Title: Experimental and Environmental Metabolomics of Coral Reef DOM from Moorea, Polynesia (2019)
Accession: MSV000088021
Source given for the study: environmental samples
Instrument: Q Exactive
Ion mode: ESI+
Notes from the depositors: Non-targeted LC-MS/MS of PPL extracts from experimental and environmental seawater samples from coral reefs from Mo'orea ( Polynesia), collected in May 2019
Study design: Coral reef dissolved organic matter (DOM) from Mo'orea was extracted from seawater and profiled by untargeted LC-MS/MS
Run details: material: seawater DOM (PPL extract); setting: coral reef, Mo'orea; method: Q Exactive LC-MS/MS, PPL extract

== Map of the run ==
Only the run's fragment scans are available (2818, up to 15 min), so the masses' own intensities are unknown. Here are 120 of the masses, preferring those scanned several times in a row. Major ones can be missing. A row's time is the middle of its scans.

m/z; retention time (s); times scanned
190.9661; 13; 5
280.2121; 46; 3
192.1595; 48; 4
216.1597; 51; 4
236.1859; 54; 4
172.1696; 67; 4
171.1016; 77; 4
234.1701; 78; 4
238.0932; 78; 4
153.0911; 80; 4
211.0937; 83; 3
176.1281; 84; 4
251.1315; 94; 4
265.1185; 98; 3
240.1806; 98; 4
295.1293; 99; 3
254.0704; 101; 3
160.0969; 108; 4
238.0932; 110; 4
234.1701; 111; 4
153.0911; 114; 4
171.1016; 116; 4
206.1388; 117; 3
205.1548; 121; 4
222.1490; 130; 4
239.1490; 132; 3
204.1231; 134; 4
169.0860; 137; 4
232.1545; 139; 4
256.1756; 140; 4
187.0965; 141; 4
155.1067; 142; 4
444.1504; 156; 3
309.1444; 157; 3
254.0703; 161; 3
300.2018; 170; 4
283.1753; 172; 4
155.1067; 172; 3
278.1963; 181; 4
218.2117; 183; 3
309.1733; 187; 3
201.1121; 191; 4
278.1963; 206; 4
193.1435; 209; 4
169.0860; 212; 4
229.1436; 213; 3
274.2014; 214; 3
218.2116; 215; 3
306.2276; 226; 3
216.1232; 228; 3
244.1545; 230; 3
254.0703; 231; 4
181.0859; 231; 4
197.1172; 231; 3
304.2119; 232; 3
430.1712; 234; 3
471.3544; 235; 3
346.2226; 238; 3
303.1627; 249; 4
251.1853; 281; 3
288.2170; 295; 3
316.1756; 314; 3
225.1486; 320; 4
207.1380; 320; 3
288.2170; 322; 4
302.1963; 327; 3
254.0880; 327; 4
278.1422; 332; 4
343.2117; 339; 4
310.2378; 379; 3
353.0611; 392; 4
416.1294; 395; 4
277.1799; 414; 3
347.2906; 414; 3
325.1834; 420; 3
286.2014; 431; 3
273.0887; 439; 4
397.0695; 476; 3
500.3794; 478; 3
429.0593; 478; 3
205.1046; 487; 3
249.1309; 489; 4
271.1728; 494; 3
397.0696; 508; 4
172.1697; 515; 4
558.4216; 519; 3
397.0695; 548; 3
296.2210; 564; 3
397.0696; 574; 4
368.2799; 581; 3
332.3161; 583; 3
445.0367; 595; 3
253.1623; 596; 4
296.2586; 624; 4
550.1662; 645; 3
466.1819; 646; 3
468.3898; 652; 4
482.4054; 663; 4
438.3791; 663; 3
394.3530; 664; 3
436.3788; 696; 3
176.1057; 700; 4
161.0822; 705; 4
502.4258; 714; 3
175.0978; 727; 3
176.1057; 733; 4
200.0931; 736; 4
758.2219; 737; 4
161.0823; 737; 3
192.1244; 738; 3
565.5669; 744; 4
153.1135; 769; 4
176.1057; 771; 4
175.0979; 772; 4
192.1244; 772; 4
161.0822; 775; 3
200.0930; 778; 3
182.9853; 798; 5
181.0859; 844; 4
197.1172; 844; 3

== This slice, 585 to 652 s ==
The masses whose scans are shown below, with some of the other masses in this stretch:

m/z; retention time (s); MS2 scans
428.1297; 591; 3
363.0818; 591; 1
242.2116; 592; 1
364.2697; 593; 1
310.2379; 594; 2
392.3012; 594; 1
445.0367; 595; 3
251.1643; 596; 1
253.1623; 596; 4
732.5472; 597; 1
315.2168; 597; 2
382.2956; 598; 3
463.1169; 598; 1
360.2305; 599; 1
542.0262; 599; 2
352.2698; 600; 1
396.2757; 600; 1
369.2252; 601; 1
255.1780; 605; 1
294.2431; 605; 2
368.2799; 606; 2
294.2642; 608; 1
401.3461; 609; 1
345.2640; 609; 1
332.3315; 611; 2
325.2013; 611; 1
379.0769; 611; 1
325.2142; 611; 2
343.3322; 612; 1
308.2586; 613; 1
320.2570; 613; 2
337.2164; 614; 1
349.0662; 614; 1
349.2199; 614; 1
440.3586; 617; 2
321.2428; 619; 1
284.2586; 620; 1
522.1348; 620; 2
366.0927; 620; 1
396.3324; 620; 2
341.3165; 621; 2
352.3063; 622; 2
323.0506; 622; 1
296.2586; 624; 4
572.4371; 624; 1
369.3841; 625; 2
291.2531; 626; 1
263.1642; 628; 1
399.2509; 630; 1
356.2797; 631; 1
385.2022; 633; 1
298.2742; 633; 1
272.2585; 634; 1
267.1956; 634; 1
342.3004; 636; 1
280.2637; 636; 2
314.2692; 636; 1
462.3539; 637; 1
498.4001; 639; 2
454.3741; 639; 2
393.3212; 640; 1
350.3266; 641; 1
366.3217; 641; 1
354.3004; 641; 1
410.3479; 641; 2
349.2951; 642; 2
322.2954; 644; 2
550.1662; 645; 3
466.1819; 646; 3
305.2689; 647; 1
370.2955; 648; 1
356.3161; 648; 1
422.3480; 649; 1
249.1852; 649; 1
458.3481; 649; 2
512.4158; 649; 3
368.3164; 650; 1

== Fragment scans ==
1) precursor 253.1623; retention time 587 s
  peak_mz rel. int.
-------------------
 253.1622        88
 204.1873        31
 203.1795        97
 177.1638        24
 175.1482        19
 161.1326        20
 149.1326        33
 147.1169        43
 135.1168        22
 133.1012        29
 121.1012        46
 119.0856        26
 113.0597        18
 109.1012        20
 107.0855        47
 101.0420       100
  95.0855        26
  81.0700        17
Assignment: Ion formula probably C15H25OS+.
Peak formulas, by exact mass: m/z 81.0700 C6H9+; m/z 95.0855 C7H11+; m/z 101.0420 C5H9S+; m/z 107.0855 C8H11+; m/z 109.1012 C8H13+; m/z 119.0856 C9H11+; m/z 133.1012 C10H13+; m/z 135.1168 C10H15+; m/z 147.1169 C11H15+; m/z 149.1326 C11H17+; m/z 161.1326 C12H17+; m/z 175.1482 C13H19+; m/z 177.1638 C13H21+; m/z 203.1795 C15H23+; m/z 204.1873 C15H24+•; m/z 253.1622 precursor

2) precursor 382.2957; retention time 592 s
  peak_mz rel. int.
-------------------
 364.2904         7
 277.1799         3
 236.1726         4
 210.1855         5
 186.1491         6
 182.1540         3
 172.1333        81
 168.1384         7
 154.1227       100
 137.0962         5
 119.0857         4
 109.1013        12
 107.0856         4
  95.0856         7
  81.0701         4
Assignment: Composition C22H40NO4+; not identified further.
Peak formulas, by exact mass: m/z 95.0856 C7H11+; m/z 107.0856 C8H11+; m/z 109.1013 C8H13+; m/z 137.0962 C9H13O+; m/z 154.1227 C9H16NO+; m/z 168.1384 C10H18NO+; m/z 172.1333 C9H18NO2+; m/z 186.1491 C10H20NO2+; m/z 210.1855 C13H24NO+

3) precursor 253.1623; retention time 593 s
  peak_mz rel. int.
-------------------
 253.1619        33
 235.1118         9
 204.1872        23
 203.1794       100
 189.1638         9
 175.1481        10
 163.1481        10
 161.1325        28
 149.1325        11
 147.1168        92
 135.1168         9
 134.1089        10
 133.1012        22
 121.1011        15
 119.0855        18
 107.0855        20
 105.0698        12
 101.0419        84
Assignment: Ion formula probably C15H25OS+.
Peak formulas, by exact mass: m/z 101.0419 C5H9S+; m/z 105.0698 C8H9+; m/z 107.0855 C8H11+; m/z 119.0855 C9H11+; m/z 133.1012 C10H13+; m/z 134.1089 C10H14+•; m/z 135.1168 C10H15+; m/z 147.1168 C11H15+; m/z 149.1325 C11H17+; m/z 161.1325 C12H17+; m/z 163.1481 C12H19+; m/z 175.1481 C13H19+; m/z 189.1638 C14H21+; m/z 203.1794 C15H23+; m/z 204.1872 C15H24+•; m/z 253.1619 precursor

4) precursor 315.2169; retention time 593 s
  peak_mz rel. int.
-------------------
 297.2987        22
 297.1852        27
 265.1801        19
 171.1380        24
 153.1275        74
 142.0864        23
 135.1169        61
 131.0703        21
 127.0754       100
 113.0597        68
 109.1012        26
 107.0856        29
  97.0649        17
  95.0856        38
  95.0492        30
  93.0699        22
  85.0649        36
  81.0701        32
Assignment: Composition C17H31O5+; not identified further.
Peak formulas, by exact mass: m/z 81.0701 C6H9+; m/z 85.0649 C5H9O+; m/z 93.0699 C7H9+; m/z 95.0492 C6H7O+; m/z 95.0856 C7H11+; m/z 97.0649 C6H9O+; m/z 107.0856 C8H11+; m/z 109.1012 C8H13+; m/z 113.0597 C6H9O2+; m/z 127.0754 C7H11O2+; m/z 131.0703 C6H11O3+; m/z 135.1169 C10H15+; m/z 153.1275 C10H17O+; m/z 171.1380 C10H19O2+; m/z 265.1801 C16H25O3+

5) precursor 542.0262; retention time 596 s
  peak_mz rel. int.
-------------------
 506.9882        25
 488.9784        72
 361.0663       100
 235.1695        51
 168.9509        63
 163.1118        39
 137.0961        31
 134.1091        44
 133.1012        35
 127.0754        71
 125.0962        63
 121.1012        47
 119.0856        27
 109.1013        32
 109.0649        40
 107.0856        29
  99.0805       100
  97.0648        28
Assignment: Losses from the precursor: H2O + NH3 to 506.9882. Low-mass fragments fit 163.1118 C11H15O+, 137.0961 C9H13O+, 133.1012 C10H13+, 127.0754 C7H11O2+, 125.0962 C8H13O+, 119.0856 C9H11+, 109.1013 C8H13+, 109.0649 C7H9O+, 107.0856 C8H11+, 99.0805 C6H11O+, 97.0648 C6H9O+.

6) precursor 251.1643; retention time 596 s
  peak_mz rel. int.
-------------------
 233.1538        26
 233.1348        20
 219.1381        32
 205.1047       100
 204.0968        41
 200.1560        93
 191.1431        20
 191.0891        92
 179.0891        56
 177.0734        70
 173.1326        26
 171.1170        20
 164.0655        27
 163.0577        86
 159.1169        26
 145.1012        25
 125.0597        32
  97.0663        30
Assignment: Ion C15H23O3+, likely [M+H]+ of C15H22O3; structure open.

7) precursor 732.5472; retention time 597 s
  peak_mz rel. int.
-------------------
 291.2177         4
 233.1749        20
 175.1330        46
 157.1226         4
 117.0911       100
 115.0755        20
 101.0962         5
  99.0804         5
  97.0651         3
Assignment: Likely PPG (12), CC(O)COC(C)COC(C)COC(C)COC(C)COC(C)COC(C)COC(C)COC(C)COC(C)COC(C)COC(C)CO (C36H74O13, [M+NH4]+).
Possible structures for C36H74O13 [M+NH4]+ (probability): PPG (12), CC(O)COC(C)COC(C)COC(C)COC(C)COC(C)COC(C)COC(C)COC(C)COC(C)COC(C)COC(C)CO (89%); none of these (11%)
Peak formulas, by exact mass: m/z 99.0804 C6H11O+; m/z 101.0962 C6H13O+; m/z 115.0755 C6H11O2+; m/z 117.0911 C6H13O2+; m/z 157.1226 C9H17O2+; m/z 175.1330 C9H19O3+; m/z 233.1749 C12H25O4+; m/z 291.2177 C15H31O5+

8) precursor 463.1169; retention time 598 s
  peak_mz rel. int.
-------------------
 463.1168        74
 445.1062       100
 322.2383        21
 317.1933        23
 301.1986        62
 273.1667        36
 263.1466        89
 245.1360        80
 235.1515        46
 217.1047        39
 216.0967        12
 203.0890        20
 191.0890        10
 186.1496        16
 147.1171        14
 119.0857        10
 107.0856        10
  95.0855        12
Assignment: Losses from the precursor: H2O to 445.1062. Low-mass fragments fit 147.1171 C11H15+, 119.0857 C9H11+, 107.0856 C8H11+, 95.0855 C7H11+. Formula candidates: C21H23N2O8S+, score 0.44.

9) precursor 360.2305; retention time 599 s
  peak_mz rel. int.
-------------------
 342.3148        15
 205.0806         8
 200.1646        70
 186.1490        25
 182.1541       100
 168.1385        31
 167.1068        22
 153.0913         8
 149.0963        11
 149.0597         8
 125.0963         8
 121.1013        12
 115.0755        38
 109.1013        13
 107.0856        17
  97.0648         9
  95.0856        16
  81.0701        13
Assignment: Low-mass fragments fit 168.1385 C10H18NO+, 167.1068 C10H15O2+, 153.0913 C9H13O2+, 149.0963 C10H13O+, 125.0963 C8H13O+, 115.0755 C6H11O2+, 109.1013 C8H13+, 107.0856 C8H11+, 97.0648 C6H9O+, 95.0856 C7H11+, 81.0701 C6H9+.

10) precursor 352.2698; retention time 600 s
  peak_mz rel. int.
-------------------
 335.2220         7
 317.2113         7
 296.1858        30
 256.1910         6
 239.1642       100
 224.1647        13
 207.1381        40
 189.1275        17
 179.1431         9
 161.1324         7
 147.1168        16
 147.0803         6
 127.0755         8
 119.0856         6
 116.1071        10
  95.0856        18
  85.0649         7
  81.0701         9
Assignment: Ion formula probably C17H38NO6+. Another ion of the same compound would help confirm this.
Peak formulas, by exact mass: m/z 81.0701 C6H9+; m/z 85.0649 C5H9O+; m/z 95.0856 C7H11+; m/z 116.1071 C6H14NO+; m/z 119.0856 C9H11+; m/z 127.0755 C7H11O2+; m/z 147.0803 C10H11O+; m/z 147.1168 C11H15+; m/z 161.1324 C12H17+; m/z 179.1431 C12H19O+; m/z 189.1275 C13H17O+; m/z 239.1642 C14H23O3+; m/z 256.1910 C14H26NO3+

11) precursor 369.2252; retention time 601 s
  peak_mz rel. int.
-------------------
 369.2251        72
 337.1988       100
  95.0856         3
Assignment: Ion C18H34NaO6+, likely [M+Na]+ of C18H34O6; structure open.
Peak formulas, by exact mass: m/z 337.1988 C17H30NaO5+; m/z 369.2251 precursor

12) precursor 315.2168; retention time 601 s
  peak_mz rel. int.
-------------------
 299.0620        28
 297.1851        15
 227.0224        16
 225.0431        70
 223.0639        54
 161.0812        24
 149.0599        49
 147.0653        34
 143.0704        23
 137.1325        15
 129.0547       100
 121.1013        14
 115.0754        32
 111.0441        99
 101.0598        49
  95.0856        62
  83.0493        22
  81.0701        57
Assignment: Ion C17H31O5+, likely [M+H]+ of C17H30O5; structure open.
Peak formulas, by exact mass: m/z 81.0701 C6H9+; m/z 83.0493 C5H7O+; m/z 95.0856 C7H11+; m/z 101.0598 C5H9O2+; m/z 111.0441 C6H7O2+; m/z 115.0754 C6H11O2+; m/z 129.0547 C6H9O3+; m/z 137.1325 C10H17+; m/z 143.0704 C7H11O3+; m/z 147.0653 C6H11O4+; m/z 149.0599 C9H9O2+; m/z 161.0812 C7H13O4+

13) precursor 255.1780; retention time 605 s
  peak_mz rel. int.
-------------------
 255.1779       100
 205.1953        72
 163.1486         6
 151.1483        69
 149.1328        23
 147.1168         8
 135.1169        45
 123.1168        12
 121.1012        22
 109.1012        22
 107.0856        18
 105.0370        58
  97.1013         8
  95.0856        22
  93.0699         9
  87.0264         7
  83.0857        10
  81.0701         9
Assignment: Ion formula probably C15H27OS+.
Peak formulas, by exact mass: m/z 81.0701 C6H9+; m/z 83.0857 C6H11+; m/z 87.0264 C4H7S+; m/z 93.0699 C7H9+; m/z 95.0856 C7H11+; m/z 97.1013 C7H13+; m/z 105.0370 C4H9OS+; m/z 107.0856 C8H11+; m/z 109.1012 C8H13+; m/z 123.1168 C9H15+; m/z 135.1169 C10H15+; m/z 147.1168 C11H15+; m/z 149.1328 C11H17+; m/z 151.1483 C11H19+; m/z 163.1486 C12H19+; m/z 205.1953 C15H25+; m/z 255.1779 precursor

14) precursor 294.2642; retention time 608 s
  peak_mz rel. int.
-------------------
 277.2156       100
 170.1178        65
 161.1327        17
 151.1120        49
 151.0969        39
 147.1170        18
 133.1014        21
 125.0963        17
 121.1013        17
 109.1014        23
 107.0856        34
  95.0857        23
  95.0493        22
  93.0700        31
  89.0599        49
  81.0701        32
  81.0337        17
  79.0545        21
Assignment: Ion formula probably C15H36NO4+. Another ion of the same compound would help confirm this.
Peak formulas, by exact mass: m/z 79.0545 C6H7+; m/z 81.0337 C5H5O+; m/z 81.0701 C6H9+; m/z 93.0700 C7H9+; m/z 95.0493 C6H7O+; m/z 95.0857 C7H11+; m/z 107.0856 C8H11+; m/z 109.1014 C8H13+; m/z 125.0963 C8H13O+; m/z 133.1014 C10H13+; m/z 147.1170 C11H15+; m/z 151.0969 C6H15O4+; m/z 151.1120 C10H15O+; m/z 161.1327 C12H17+

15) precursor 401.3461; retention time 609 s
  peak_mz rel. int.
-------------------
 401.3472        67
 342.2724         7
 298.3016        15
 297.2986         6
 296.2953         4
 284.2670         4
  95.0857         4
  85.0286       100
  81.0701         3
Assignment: Ion formula probably C23H46NO4+. The selected precursor is its M+1 isotope peak.

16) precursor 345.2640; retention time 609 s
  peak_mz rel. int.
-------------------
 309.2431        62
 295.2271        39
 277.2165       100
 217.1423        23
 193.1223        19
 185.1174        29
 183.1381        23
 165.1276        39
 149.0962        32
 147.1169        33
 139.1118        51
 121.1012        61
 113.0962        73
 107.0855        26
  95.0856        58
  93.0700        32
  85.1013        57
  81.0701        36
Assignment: Tentatively the lipid FA 18:1;O3 methyl ester (C19H36O5, [M+H]+).
Peak formulas, by exact mass: m/z 81.0701 C6H9+; m/z 85.1013 C6H13+; m/z 93.0700 C7H9+; m/z 95.0856 C7H11+; m/z 107.0855 C8H11+; m/z 113.0962 C7H13O+; m/z 139.1118 C9H15O+; m/z 147.1169 C11H15+; m/z 149.0962 C10H13O+; m/z 165.1276 C11H17O+; m/z 183.1381 C11H19O2+; m/z 185.1174 C10H17O3+; m/z 277.2165 C18H29O2+; m/z 295.2271 C18H31O3+; m/z 309.2431 C19H33O3+

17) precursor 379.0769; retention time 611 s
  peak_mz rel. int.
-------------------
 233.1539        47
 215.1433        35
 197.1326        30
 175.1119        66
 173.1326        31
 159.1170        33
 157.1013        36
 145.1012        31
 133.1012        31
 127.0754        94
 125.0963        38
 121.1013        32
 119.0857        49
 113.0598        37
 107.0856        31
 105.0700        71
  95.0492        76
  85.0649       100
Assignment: Low-mass fragments fit 173.1326 C13H17+, 159.1170 C12H15+, 157.1013 C12H13+, 145.1012 C11H13+, 133.1012 C10H13+, 127.0754 C7H11O2+, 125.0963 C8H13O+, 119.0857 C9H11+, 113.0598 C6H9O2+, 107.0856 C8H11+, 105.0700 C8H9+, 95.0492 C6H7O+, 85.0649 C5H9O+. Formula candidates: C16H20BrN4O2+, score 0.46; C19H20ClO4S+, score 0.11.

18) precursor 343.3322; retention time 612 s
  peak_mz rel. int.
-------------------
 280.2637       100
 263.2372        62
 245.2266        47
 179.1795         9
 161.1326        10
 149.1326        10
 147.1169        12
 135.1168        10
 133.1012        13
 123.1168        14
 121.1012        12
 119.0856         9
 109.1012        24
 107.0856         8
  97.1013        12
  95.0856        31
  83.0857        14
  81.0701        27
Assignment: Low-mass fragments fit 135.1168 C10H15+, 133.1012 C10H13+, 123.1168 C9H15+, 119.0856 C9H11+, 109.1012 C8H13+, 107.0856 C8H11+, 97.1013 C7H13+, 95.0856 C7H11+, 83.0857 C6H11+, 81.0701 C6H9+. Formula candidates: C20H43N2O2+, score 0.43.

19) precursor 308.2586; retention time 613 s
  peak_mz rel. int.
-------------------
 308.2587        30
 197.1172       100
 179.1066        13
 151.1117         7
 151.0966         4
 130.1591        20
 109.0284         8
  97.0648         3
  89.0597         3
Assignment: Ion formula probably C19H34NO2+. A better scan would help confirm this. Some main peaks are unassigned, so the spectrum may be mixed.

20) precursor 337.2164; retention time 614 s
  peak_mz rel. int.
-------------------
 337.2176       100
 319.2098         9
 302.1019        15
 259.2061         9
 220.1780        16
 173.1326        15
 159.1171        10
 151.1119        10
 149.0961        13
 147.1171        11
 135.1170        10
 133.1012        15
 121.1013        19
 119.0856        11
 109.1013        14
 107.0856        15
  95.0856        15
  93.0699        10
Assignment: Ion formula probably C23H29O2+.
Peak formulas, by exact mass: m/z 93.0699 C7H9+; m/z 95.0856 C7H11+; m/z 107.0856 C8H11+; m/z 109.1013 C8H13+; m/z 119.0856 C9H11+; m/z 133.1012 C10H13+; m/z 135.1170 C10H15+; m/z 147.1171 C11H15+; m/z 149.0961 C10H13O+; m/z 151.1119 C10H15O+; m/z 159.1171 C12H15+; m/z 173.1326 C13H17+; m/z 337.2176 precursor

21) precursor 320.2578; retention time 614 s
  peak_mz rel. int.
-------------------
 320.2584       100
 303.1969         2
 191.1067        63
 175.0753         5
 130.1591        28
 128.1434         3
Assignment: Ion formula probably C20H34NO2+. A better scan would help confirm this.
Peak formulas, by exact mass: m/z 128.1434 C8H18N+; m/z 130.1591 C8H20N+; m/z 175.0753 C11H11O2+; m/z 191.1067 C12H15O2+; m/z 320.2584 precursor

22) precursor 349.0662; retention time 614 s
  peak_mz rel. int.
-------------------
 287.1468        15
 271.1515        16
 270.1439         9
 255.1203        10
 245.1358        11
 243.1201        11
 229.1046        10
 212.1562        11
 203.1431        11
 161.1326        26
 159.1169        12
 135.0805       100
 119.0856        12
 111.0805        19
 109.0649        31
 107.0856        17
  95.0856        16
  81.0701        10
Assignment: Low-mass fragments fit 135.0805 C9H11O+, 119.0856 C9H11+, 111.0805 C7H11O+, 109.0649 C7H9O+, 107.0856 C8H11+, 95.0856 C7H11+, 81.0701 C6H9+. Formula candidates: C15H18BrN4O+, score 0.22; C18H18ClO3S+, score 0.14.

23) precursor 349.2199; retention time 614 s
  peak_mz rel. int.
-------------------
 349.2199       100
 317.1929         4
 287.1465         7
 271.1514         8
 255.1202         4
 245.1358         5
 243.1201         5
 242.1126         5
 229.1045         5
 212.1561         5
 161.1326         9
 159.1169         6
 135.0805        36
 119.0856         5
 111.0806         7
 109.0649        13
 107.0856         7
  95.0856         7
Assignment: Losses from the precursor: CH4O to 317.1929. Formula candidates: C21H33O2S+, score 0.68. Assuming C21H33O2S+: fragments: 317.1929 C20H29OS+, 287.1465 C18H23OS+, 271.1514 C18H23S+, 245.1358 C16H21S+, 161.1326 C12H17+, 159.1169 C12H15+, 135.0805 C9H11O+, 119.0856 C9H11+, 111.0806 C7H11O+, 109.0649 C7H9O+, 107.0856 C8H11+, 95.0856 C7H11+.

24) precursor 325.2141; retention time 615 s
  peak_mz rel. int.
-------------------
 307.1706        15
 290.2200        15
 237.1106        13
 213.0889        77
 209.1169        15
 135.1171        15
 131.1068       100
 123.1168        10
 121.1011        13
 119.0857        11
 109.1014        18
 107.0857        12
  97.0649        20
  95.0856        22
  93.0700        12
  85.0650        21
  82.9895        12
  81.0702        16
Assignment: Low-mass fragments fit 135.1171 C10H15+, 131.1068 C7H15O2+, 123.1168 C9H15+, 119.0857 C9H11+, 109.1014 C8H13+, 107.0857 C8H11+, 97.0649 C6H9O+, 95.0856 C7H11+, 93.0700 C7H9+, 85.0650 C5H9O+, 81.0702 C6H9+. Formula candidates: C15H34O5P+, score 0.16.

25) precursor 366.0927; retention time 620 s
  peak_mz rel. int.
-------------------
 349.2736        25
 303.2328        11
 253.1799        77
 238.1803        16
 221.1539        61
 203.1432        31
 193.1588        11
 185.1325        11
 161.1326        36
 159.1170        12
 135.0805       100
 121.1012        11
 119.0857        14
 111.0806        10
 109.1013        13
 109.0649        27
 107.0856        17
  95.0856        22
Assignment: Ion formula probably C18H21ClNO3S+.
Peak formulas, by exact mass: m/z 95.0856 C7H11+; m/z 107.0856 C8H11+; m/z 109.0649 C7H9O+; m/z 109.1013 C8H13+; m/z 111.0806 C7H11O+; m/z 119.0857 C9H11+; m/z 135.0805 C9H11O+; m/z 159.1170 C12H15+; m/z 161.1326 C12H17+; m/z 185.1325 C14H17+; m/z 203.1432 C14H19O+

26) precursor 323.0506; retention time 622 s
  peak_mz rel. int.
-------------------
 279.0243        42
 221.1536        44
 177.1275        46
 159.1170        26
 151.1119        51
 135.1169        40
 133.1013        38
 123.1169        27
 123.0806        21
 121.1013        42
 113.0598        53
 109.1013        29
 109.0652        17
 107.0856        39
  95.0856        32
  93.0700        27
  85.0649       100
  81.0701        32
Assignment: Low-mass fragments fit 113.0598 C6H9O2+, 109.1013 C8H13+, 109.0652 C7H9O+, 107.0856 C8H11+, 95.0856 C7H11+, 93.0700 C7H9+, 85.0649 C5H9O+, 81.0701 C6H9+. Formula candidates: C16H16ClO3S+, score 0.22.

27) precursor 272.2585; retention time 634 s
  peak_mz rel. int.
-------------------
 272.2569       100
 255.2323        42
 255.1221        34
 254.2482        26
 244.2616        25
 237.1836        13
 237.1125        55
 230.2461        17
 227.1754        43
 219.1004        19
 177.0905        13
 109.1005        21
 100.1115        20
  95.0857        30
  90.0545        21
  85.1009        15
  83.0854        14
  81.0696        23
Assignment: Composition C16H34NO2+; not identified further.

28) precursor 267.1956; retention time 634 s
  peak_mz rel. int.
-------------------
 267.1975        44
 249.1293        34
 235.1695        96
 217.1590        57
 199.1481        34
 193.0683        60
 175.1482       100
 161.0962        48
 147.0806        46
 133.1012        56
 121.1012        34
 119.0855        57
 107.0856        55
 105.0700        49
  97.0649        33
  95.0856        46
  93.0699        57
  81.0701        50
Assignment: Ion C16H27O3+, likely [M+H]+ of C16H26O3; structure open.
Peak formulas, by exact mass: m/z 81.0701 C6H9+; m/z 93.0699 C7H9+; m/z 95.0856 C7H11+; m/z 97.0649 C6H9O+; m/z 105.0700 C8H9+; m/z 107.0856 C8H11+; m/z 119.0855 C9H11+; m/z 133.1012 C10H13+; m/z 175.1482 C13H19+; m/z 199.1481 C15H19+; m/z 217.1590 C15H21O+; m/z 235.1695 C15H23O2+; m/z 267.1975 precursor

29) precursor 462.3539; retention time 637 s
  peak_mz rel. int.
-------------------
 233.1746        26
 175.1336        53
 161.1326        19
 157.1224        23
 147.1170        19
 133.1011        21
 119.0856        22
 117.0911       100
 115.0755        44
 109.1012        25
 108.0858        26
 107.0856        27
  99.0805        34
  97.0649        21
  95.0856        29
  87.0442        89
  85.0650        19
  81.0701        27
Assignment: Low-mass fragments fit 161.1326 C12H17+, 157.1224 C9H17O2+, 147.1170 C11H15+, 133.1011 C10H13+, 119.0856 C9H11+, 117.0911 C6H13O2+, 115.0755 C6H11O2+, 109.1012 C8H13+, 107.0856 C8H11+, 99.0805 C6H11O+, 97.0649 C6H9O+, 95.0856 C7H11+, 87.0442 C4H7O2+, 85.0650 C5H9O+, 81.0701 C6H9+.

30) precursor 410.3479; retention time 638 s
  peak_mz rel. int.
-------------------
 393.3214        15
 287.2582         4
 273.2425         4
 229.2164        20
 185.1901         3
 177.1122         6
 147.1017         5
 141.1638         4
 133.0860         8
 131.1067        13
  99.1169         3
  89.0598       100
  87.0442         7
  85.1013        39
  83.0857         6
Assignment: Tentatively 2-[2-[2-[2-(2-undecoxyethoxy)ethoxy]ethoxy]ethoxy]ethanol, CCCCCCCCCCCOCCOCCOCCOCCOCCO or a related isomer (C21H44O6, [M+NH4]+).
Peak formulas, by exact mass: m/z 83.0857 C6H11+; m/z 85.1013 C6H13+; m/z 87.0442 C4H7O2+; m/z 131.1067 C7H15O2+; m/z 147.1017 C7H15O3+; m/z 393.3214 C21H45O6+

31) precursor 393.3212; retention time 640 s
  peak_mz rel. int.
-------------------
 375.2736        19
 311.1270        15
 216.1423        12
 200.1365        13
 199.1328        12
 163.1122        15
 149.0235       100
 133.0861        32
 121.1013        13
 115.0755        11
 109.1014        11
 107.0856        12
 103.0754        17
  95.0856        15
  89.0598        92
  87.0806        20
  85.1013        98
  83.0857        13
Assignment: Elutes with scan 30, and together they fit one molecule, C21H44O6, as [M+NH4]+ there and [M+H]+ here. So this ion is probably C21H45O6+.
Peak formulas, by exact mass: m/z 83.0857 C6H11+; m/z 85.1013 C6H13+; m/z 87.0806 C5H11O+; m/z 95.0856 C7H11+; m/z 103.0754 C5H11O2+; m/z 107.0856 C8H11+; m/z 109.1014 C8H13+; m/z 115.0755 C6H11O2+; m/z 163.1122 C11H15O+; m/z 199.1328 C11H19O3+

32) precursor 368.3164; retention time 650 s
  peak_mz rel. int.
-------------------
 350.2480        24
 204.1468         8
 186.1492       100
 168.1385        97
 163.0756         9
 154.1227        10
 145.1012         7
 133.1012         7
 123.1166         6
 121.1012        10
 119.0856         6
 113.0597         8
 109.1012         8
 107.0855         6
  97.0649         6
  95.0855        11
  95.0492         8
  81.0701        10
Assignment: Ion C22H42NO3+, likely [M+H]+ of C22H41NO3; structure open.
Peak formulas, by exact mass: m/z 81.0701 C6H9+; m/z 95.0492 C6H7O+; m/z 95.0855 C7H11+; m/z 97.0649 C6H9O+; m/z 107.0855 C8H11+; m/z 109.1012 C8H13+; m/z 113.0597 C6H9O2+; m/z 119.0856 C9H11+; m/z 123.1166 C9H15+; m/z 133.1012 C10H13+; m/z 145.1012 C11H13+; m/z 154.1227 C9H16NO+; m/z 163.0756 C10H11O2+; m/z 168.1385 C10H18NO+; m/z 186.1492 C10H20NO2+

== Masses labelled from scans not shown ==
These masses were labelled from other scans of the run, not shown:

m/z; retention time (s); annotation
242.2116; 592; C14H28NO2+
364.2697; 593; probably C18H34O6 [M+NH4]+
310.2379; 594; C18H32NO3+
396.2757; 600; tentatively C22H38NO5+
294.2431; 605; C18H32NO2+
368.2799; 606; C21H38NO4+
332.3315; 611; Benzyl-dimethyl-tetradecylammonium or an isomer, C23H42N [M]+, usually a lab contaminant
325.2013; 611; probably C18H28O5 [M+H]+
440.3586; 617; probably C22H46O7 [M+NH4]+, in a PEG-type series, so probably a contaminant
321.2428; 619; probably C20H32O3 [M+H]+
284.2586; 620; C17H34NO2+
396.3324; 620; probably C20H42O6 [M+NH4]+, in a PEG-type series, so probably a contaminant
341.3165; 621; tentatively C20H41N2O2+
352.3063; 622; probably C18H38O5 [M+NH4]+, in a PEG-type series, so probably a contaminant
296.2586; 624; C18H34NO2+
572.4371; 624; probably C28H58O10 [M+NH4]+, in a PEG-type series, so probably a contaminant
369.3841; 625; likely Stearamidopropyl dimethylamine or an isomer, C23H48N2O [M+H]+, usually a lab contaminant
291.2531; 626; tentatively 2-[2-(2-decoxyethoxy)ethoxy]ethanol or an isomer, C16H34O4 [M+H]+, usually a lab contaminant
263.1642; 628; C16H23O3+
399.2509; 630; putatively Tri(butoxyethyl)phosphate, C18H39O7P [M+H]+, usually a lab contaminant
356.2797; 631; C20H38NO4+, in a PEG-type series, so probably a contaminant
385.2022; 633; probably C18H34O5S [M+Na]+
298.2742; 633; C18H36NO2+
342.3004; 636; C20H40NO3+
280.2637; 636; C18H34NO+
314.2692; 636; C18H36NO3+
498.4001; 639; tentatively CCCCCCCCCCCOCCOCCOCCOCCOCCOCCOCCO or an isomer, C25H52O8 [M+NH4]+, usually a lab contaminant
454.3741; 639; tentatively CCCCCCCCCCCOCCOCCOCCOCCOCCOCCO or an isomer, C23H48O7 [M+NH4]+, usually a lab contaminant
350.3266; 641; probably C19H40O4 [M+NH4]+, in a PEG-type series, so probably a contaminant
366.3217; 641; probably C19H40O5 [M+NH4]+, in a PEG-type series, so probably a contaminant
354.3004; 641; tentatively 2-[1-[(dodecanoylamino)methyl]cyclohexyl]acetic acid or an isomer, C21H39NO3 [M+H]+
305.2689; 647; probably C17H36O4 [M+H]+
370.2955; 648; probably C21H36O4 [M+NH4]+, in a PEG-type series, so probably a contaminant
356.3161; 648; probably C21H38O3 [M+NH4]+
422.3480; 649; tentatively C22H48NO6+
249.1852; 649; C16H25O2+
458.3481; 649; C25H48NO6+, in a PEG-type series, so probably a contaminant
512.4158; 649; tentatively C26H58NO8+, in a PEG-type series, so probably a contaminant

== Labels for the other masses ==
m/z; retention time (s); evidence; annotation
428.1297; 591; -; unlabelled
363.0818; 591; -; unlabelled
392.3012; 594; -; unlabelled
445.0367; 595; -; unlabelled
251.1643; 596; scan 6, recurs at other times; probably C15H22O3 [M+H]+ (perhaps background, or a peak's tail)
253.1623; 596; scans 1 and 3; tentatively C15H25OS+
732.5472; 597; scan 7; likely PPG (12), C36H74O13 [M+NH4]+, usually a lab contaminant
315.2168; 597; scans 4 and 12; probably C17H30O5 [M+H]+
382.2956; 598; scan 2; C22H40NO4+
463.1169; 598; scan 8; unlabelled
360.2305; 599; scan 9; unlabelled
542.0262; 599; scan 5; unlabelled
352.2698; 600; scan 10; tentatively C17H38NO6+
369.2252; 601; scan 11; probably C18H34O6 [M+Na]+
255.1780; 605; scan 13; tentatively C15H27OS+
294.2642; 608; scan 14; tentatively C15H36NO4+
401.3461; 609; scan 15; perhaps an isotope peak of C23H46NO4+
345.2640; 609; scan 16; tentatively FA 18:1;O3 methyl ester, C19H36O5 [M+H]+
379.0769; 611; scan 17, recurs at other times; unlabelled (perhaps background, or a peak's tail)
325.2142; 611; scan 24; unlabelled
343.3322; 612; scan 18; unlabelled
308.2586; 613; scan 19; tentatively C19H34NO2+ (the spectrum may be mixed)
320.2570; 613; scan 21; tentatively C20H34NO2+
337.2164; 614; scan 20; tentatively C23H29O2+
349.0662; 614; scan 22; unlabelled
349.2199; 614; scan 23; unlabelled
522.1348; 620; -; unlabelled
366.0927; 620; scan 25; tentatively C18H21ClNO3S+
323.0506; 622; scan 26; unlabelled
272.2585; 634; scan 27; probably C16H34NO2+
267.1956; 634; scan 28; probably C16H26O3 [M+H]+
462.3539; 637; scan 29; unlabelled
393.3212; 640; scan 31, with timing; probably [M+H]+ of the molecule that gives 410.3479 (C21H44O6), usually a lab contaminant
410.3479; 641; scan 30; tentatively 2-[2-[2-[2-(2-undecoxyethoxy)ethoxy]ethoxy]ethoxy]ethanol or an isomer, C21H44O6 [M+NH4]+, usually a lab contaminant
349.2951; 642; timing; probably [M+H]+ of the molecule that gives 366.3217 (C19H40O5), in a PEG-type series, so probably a contaminant
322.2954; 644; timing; probably [M+NH4]+ of the molecule that gives 305.2689 (C17H36O4)
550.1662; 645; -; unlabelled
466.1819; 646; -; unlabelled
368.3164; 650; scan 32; probably C22H41NO3 [M+H]+

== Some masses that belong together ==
- At 641 s, 2 masses probably come from one molecule, C19H40O5, in a PEG-type series, so probably a contaminant: 366.3217 [M+NH4]+ and 349.2951 [M+H]+.
- At 641 s, 2 masses probably come from one molecule, tentatively 2-[2-[2-[2-(2-undecoxyethoxy)ethoxy]ethoxy]ethoxy]ethanol or an isomer (C21H44O6), usually a lab contaminant: 410.3479 [M+NH4]+ and 393.3212 [M+H]+.
- At 647 s, 2 masses probably come from one molecule, C17H36O4: 305.2689 [M+H]+ and 322.2954 [M+NH4]+.